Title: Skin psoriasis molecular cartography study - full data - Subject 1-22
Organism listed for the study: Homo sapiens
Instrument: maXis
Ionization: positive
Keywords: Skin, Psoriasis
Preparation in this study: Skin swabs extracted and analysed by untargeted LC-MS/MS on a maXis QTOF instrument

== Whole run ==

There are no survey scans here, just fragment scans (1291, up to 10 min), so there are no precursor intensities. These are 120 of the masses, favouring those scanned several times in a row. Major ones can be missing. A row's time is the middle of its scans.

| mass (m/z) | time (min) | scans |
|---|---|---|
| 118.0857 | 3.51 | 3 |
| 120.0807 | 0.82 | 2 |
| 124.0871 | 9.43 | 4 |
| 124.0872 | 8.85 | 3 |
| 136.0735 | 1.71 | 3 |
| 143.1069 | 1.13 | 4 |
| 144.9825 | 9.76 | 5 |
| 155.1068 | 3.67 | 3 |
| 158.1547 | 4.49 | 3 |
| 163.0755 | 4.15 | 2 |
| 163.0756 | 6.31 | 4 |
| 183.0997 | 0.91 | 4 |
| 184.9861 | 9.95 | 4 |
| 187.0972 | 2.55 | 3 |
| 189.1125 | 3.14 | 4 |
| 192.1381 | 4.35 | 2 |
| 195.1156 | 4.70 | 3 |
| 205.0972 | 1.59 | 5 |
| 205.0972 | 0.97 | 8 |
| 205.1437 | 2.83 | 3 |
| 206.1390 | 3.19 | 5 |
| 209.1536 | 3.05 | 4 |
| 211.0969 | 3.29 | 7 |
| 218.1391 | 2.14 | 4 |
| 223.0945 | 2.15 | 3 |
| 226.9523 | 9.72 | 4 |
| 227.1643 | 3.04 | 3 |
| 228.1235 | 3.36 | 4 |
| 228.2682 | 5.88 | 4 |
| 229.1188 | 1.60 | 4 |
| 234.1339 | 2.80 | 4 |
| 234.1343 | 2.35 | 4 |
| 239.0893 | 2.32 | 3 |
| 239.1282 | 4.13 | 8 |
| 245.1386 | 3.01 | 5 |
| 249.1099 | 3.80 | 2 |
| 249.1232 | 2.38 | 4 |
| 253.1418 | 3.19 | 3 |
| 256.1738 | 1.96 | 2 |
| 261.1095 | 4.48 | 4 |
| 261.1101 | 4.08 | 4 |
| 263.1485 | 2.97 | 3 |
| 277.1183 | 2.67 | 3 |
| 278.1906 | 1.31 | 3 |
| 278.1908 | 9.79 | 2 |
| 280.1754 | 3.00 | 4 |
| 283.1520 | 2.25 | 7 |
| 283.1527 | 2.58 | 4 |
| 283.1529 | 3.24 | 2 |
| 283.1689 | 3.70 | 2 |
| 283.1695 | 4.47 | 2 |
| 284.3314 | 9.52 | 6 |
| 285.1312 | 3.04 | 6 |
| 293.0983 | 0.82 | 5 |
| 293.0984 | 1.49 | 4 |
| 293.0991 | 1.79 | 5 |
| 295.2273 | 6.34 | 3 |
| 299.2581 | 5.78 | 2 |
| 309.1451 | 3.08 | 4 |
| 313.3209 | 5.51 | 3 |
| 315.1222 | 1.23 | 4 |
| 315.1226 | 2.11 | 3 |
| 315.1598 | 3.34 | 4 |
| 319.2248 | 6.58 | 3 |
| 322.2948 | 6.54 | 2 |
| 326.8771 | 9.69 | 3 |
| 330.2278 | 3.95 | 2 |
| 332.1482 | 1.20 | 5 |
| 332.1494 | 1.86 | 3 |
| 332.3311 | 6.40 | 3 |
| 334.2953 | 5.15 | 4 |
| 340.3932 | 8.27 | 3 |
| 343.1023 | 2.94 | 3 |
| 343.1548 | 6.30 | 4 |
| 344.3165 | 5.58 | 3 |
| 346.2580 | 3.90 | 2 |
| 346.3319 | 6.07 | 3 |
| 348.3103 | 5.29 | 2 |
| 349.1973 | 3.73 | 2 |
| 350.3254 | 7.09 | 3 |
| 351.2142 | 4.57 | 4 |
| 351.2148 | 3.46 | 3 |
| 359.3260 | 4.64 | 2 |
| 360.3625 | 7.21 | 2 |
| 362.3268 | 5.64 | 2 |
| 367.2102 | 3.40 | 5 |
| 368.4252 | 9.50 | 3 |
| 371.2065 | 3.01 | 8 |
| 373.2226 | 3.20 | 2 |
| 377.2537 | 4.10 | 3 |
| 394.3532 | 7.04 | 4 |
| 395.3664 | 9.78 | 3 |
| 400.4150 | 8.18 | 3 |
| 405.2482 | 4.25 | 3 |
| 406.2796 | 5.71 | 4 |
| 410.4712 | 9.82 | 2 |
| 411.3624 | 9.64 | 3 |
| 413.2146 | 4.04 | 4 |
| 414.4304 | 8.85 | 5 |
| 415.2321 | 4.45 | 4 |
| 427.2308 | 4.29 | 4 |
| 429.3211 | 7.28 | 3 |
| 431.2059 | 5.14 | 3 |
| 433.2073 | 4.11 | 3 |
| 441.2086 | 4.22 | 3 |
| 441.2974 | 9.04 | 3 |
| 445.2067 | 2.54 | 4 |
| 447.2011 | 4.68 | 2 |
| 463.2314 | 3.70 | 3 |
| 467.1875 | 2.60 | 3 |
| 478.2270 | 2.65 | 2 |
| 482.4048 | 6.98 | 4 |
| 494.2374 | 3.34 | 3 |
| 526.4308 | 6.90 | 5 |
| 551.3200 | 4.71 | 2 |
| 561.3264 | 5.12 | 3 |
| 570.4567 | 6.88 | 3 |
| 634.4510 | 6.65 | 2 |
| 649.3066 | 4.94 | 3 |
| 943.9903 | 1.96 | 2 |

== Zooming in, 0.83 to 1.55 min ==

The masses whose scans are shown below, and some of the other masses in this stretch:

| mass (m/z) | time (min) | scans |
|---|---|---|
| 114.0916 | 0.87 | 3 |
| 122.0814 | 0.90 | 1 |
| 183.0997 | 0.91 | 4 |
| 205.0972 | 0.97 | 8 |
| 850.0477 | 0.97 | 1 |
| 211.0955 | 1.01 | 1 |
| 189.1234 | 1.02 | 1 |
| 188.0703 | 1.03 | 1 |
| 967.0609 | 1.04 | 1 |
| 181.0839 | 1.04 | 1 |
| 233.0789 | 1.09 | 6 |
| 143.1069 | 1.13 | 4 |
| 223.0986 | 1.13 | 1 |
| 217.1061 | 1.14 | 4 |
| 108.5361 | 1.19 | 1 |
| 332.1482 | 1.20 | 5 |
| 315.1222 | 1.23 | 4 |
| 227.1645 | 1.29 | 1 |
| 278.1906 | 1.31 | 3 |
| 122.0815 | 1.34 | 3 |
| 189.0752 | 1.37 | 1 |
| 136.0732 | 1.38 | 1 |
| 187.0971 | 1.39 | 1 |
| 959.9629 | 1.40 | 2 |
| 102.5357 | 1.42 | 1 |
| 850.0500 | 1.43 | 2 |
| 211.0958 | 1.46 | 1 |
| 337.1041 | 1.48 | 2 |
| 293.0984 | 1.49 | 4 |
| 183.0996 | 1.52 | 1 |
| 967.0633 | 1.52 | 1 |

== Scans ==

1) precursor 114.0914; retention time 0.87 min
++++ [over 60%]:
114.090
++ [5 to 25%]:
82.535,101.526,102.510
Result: Composition C6H12NO+; not identified further. A better scan would help confirm this.

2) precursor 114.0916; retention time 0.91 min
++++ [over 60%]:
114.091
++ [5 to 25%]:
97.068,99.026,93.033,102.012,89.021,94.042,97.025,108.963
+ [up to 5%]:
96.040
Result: Tentative composition C6H12NO+.

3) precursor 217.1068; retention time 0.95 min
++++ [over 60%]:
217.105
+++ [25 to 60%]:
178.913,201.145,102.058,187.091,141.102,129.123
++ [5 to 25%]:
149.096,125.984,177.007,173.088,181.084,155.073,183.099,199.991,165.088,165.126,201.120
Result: Tentative composition C10H17O5+. A better scan would help confirm this. Some main peaks are unassigned, so the spectrum may be mixed.

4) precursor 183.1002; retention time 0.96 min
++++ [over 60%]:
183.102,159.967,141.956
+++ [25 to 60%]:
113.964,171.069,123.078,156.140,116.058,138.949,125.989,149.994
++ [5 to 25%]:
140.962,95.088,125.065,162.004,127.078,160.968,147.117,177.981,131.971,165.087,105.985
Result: Composition C10H15O3+; not identified further. A better scan would help confirm this. Some main peaks are unassigned, so the spectrum may be mixed.

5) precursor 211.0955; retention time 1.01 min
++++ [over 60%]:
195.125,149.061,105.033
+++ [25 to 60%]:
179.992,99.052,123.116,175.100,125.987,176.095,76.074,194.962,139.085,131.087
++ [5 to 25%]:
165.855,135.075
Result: Tentative composition C11H15O4+. A better scan would help confirm this. Some main peaks are unassigned, so the spectrum may be mixed.

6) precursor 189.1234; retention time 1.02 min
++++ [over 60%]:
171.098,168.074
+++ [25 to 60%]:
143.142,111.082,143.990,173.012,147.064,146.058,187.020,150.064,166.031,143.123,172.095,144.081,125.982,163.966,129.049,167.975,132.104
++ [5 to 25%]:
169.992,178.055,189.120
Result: Tentative composition C8H17N2O3+. A better scan would help confirm this. Some main peaks are unassigned, so the spectrum may be mixed.

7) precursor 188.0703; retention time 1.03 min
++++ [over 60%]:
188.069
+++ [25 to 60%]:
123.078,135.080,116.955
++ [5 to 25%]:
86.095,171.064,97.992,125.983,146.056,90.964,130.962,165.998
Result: Composition C11H10NO2+; not identified further. A better scan would help confirm this. Some main peaks are unassigned, so the spectrum may be mixed.

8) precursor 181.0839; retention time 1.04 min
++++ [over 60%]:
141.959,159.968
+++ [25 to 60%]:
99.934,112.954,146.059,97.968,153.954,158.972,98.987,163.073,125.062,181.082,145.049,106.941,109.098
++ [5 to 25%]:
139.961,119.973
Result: Tentative composition C8H14NaO3+. Another ion of the same compound would help confirm this. Some main peaks are unassigned, so the spectrum may be mixed.

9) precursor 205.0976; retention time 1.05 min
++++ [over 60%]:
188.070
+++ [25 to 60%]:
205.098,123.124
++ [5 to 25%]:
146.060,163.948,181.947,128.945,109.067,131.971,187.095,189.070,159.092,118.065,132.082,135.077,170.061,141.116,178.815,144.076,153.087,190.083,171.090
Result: C11H13N2O2+; most likely C11H12N2O2 as [M+H]+. No structure assigned.

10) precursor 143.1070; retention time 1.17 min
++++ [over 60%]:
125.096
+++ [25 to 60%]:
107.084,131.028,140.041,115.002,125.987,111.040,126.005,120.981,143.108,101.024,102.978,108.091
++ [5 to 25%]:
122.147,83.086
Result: C8H15O2+; most likely C8H14O2 as [M+H]+. No structure assigned. Some main peaks are unassigned, so the spectrum may be mixed.

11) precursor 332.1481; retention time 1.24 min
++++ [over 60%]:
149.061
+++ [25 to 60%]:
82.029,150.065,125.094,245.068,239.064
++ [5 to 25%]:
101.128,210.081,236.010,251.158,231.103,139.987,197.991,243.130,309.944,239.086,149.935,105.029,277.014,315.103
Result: Tentative composition C18H22NO5+. A better scan would help confirm this. Some main peaks are unassigned, so the spectrum may be mixed.

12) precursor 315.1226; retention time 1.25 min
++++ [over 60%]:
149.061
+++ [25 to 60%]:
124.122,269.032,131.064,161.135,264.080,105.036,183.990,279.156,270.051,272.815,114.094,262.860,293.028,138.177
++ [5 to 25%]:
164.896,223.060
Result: Tentative composition C18H19O5+. Some main peaks are unassigned, so the spectrum may be mixed.

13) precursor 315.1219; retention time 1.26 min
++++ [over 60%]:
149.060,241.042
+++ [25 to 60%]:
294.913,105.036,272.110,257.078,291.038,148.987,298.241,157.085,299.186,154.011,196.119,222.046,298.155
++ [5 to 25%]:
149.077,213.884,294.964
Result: Tentatively Diethylene glycol dibenzoate, O=C(OCCOCCOC(=O)c1ccccc1)c1ccccc1 (C18H18O5, [M+H]+). Some main peaks are unassigned, so the spectrum may be mixed.

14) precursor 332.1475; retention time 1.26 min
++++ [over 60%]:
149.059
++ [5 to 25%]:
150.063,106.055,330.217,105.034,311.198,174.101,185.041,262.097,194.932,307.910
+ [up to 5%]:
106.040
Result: [M+NH4]+ of C18H18O5; a weak lead is Diethylene glycol dibenzoate, O=C(OCCOCCOC(=O)c1ccccc1)c1ccccc1 or something close to it. Confidence 0.53.
Chance of each structure for C18H18O5 [M+NH4]+:
Diethylene glycol dibenzoate, O=C(OCCOCCOC(=O)c1ccccc1)c1ccccc1: 0.44
not listed: 0.56
Peak formulas, by exact mass:
105.034 = C7H5O+
149.059 = C9H9O2+
262.097 = C18H14O2+•

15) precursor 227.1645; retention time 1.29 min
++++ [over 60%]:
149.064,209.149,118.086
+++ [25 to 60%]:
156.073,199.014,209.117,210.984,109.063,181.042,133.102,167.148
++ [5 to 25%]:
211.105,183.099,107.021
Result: Tentative composition C13H23O3+. A better scan would help confirm this. Some main peaks are unassigned, so the spectrum may be mixed.

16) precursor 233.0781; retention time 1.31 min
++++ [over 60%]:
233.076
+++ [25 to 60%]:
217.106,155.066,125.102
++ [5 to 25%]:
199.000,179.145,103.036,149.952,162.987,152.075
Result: Tentative composition C11H14NaO4+. Another ion of the same compound would help confirm this. Some main peaks are unassigned, so the spectrum may be mixed.

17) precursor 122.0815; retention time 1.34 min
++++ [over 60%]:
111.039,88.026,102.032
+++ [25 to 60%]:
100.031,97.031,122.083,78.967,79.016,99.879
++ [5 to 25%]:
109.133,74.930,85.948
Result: Tentative composition C4H12NO3+. A better scan would help confirm this. Some main peaks are unassigned, so the spectrum may be mixed.

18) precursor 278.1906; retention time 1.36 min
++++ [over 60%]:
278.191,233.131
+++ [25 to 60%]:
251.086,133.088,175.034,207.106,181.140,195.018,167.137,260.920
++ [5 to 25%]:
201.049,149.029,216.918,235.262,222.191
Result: Tentative composition C20H24N+. Some main peaks are unassigned, so the spectrum may be mixed.

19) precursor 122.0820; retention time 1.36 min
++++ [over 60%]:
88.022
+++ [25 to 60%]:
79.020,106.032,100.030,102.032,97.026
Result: Tentative composition C4H12NO3+. A better scan would help confirm this. Some main peaks are unassigned, so the spectrum may be mixed.

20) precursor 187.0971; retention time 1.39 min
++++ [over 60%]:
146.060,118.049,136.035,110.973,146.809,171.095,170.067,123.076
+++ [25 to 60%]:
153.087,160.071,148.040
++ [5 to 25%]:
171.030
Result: Tentative composition C9H15O4+. Another ion of the same compound would help confirm this. Some main peaks are unassigned, so the spectrum may be mixed.

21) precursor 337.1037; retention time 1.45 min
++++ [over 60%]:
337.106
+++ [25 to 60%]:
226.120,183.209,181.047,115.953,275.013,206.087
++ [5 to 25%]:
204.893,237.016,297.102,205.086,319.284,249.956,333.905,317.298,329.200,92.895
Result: Tentative composition C18H18NaO5+. Another ion of the same compound would help confirm this. Some main peaks are unassigned, so the spectrum may be mixed.

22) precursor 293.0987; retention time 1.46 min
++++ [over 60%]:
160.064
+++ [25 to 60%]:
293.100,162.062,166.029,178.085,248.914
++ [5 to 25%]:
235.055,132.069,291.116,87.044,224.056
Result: Tentatively EDTA, O=C(O)CN(CCN(CC(=O)O)CC(=O)O)CC(=O)O (C10H16N2O8, [M+H]+). Confidence 0.64.
Chance of each structure for C10H16N2O8 [M+H]+:
EDTA, O=C(O)CN(CCN(CC(=O)O)CC(=O)O)CC(=O)O: 0.64
not listed: 0.36
Peak formulas, by exact mass:
87.044 = C4H7O2+
132.069 = C8H8N2+•
160.064 = C9H8N2O+•
235.055 = C7H11N2O7+
293.100 = C10H17N2O8+ (precursor)

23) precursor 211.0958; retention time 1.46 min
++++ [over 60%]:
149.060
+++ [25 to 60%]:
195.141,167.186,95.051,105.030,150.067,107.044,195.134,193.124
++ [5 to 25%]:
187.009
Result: Tentative composition C11H15O4+. Some main peaks are unassigned, so the spectrum may be mixed.

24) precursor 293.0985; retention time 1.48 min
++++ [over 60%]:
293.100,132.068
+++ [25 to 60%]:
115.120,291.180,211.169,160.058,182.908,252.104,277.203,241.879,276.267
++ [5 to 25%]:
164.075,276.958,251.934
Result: Tentatively EDTA, O=C(O)CN(CCN(CC(=O)O)CC(=O)O)CC(=O)O (C10H16N2O8, [M+H]+).

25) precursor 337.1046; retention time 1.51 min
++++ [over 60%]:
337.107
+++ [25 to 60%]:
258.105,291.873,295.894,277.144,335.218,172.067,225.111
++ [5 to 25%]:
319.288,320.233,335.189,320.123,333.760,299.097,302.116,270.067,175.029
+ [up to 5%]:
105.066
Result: Tentative composition C18H18NaO5+. Another ion of the same compound would help confirm this. Some main peaks are unassigned, so the spectrum may be mixed.

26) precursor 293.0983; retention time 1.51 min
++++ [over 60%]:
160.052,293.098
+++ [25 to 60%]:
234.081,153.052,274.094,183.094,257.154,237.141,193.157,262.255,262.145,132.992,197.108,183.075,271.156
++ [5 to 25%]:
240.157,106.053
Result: Composition C10H17N2O8+; not identified further. A better scan would help confirm this. Some main peaks are unassigned, so the spectrum may be mixed.

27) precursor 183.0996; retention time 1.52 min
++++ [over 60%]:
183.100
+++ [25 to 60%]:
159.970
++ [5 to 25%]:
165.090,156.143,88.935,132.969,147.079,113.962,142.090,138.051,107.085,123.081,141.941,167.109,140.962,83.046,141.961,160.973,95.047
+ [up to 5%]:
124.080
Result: Precursor loses H2O to 165.090, 2 H2O to 147.079. Low-mass fragments fit 107.085 C8H11+.

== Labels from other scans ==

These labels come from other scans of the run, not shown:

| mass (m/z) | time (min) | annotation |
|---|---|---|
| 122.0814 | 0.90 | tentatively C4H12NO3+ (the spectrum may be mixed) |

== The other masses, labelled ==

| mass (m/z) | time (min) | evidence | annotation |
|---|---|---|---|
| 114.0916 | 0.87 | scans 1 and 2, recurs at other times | probably C6H12NO+ (perhaps background, or a peak's tail) |
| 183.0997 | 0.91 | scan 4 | probably C10H15O3+ (the spectrum may be mixed) |
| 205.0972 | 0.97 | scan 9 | probably C11H12N2O2 [M+H]+ |
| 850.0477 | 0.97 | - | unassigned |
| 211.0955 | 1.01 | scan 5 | tentatively C11H15O4+ (the spectrum may be mixed) |
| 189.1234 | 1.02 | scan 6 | tentatively C8H17N2O3+ (the spectrum may be mixed) |
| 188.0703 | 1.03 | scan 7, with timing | probably [M+H-NH3]+ of the molecule that gives 205.0972 (C11H12N2O2) |
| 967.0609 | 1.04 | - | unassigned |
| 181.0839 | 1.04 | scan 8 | tentatively C8H14NaO3+ (the spectrum may be mixed) |
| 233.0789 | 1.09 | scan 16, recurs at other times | tentatively C11H14NaO4+ (the spectrum may be mixed) (perhaps background, or a peak's tail) |
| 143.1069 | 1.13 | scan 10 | probably C8H14O2 [M+H]+ (the spectrum may be mixed) |
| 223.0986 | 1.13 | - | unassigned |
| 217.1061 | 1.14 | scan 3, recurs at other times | tentatively C10H17O5+ (the spectrum may be mixed) (perhaps background, or a peak's tail) |
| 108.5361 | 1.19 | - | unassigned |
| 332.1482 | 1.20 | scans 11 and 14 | tentatively Diethylene glycol dibenzoate or an isomer, C18H18O5 [M+NH4]+, usually a lab contaminant |
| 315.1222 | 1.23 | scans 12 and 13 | tentatively Diethylene glycol dibenzoate, C18H18O5 [M+H]+ (the spectrum may be mixed), usually a lab contaminant |
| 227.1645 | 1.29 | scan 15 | tentatively C13H23O3+ (the spectrum may be mixed) |
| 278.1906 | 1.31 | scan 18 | tentatively C20H24N+ (the spectrum may be mixed) |
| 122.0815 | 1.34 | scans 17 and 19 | tentatively C4H12NO3+ (the spectrum may be mixed) |
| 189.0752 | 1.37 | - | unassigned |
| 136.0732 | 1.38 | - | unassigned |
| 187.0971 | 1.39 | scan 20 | tentatively C9H15O4+ (the spectrum may be mixed) |
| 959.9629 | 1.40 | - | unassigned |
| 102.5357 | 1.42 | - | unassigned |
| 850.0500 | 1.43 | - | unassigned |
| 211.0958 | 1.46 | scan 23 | tentatively C11H15O4+ (the spectrum may be mixed) |
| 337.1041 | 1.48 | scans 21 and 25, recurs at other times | tentatively C18H18NaO5+ (the spectrum may be mixed) (perhaps background, or a peak's tail) |
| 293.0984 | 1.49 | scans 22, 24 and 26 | tentatively EDTA, C10H16N2O8 [M+H]+, usually a lab contaminant |
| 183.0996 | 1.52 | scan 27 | unassigned |
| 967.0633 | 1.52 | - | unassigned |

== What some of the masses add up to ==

- At 0.97 min, 2 masses probably come from one molecule, C11H12N2O2: 205.0972 [M+H]+ and 188.0703 [M+H-NH3]+.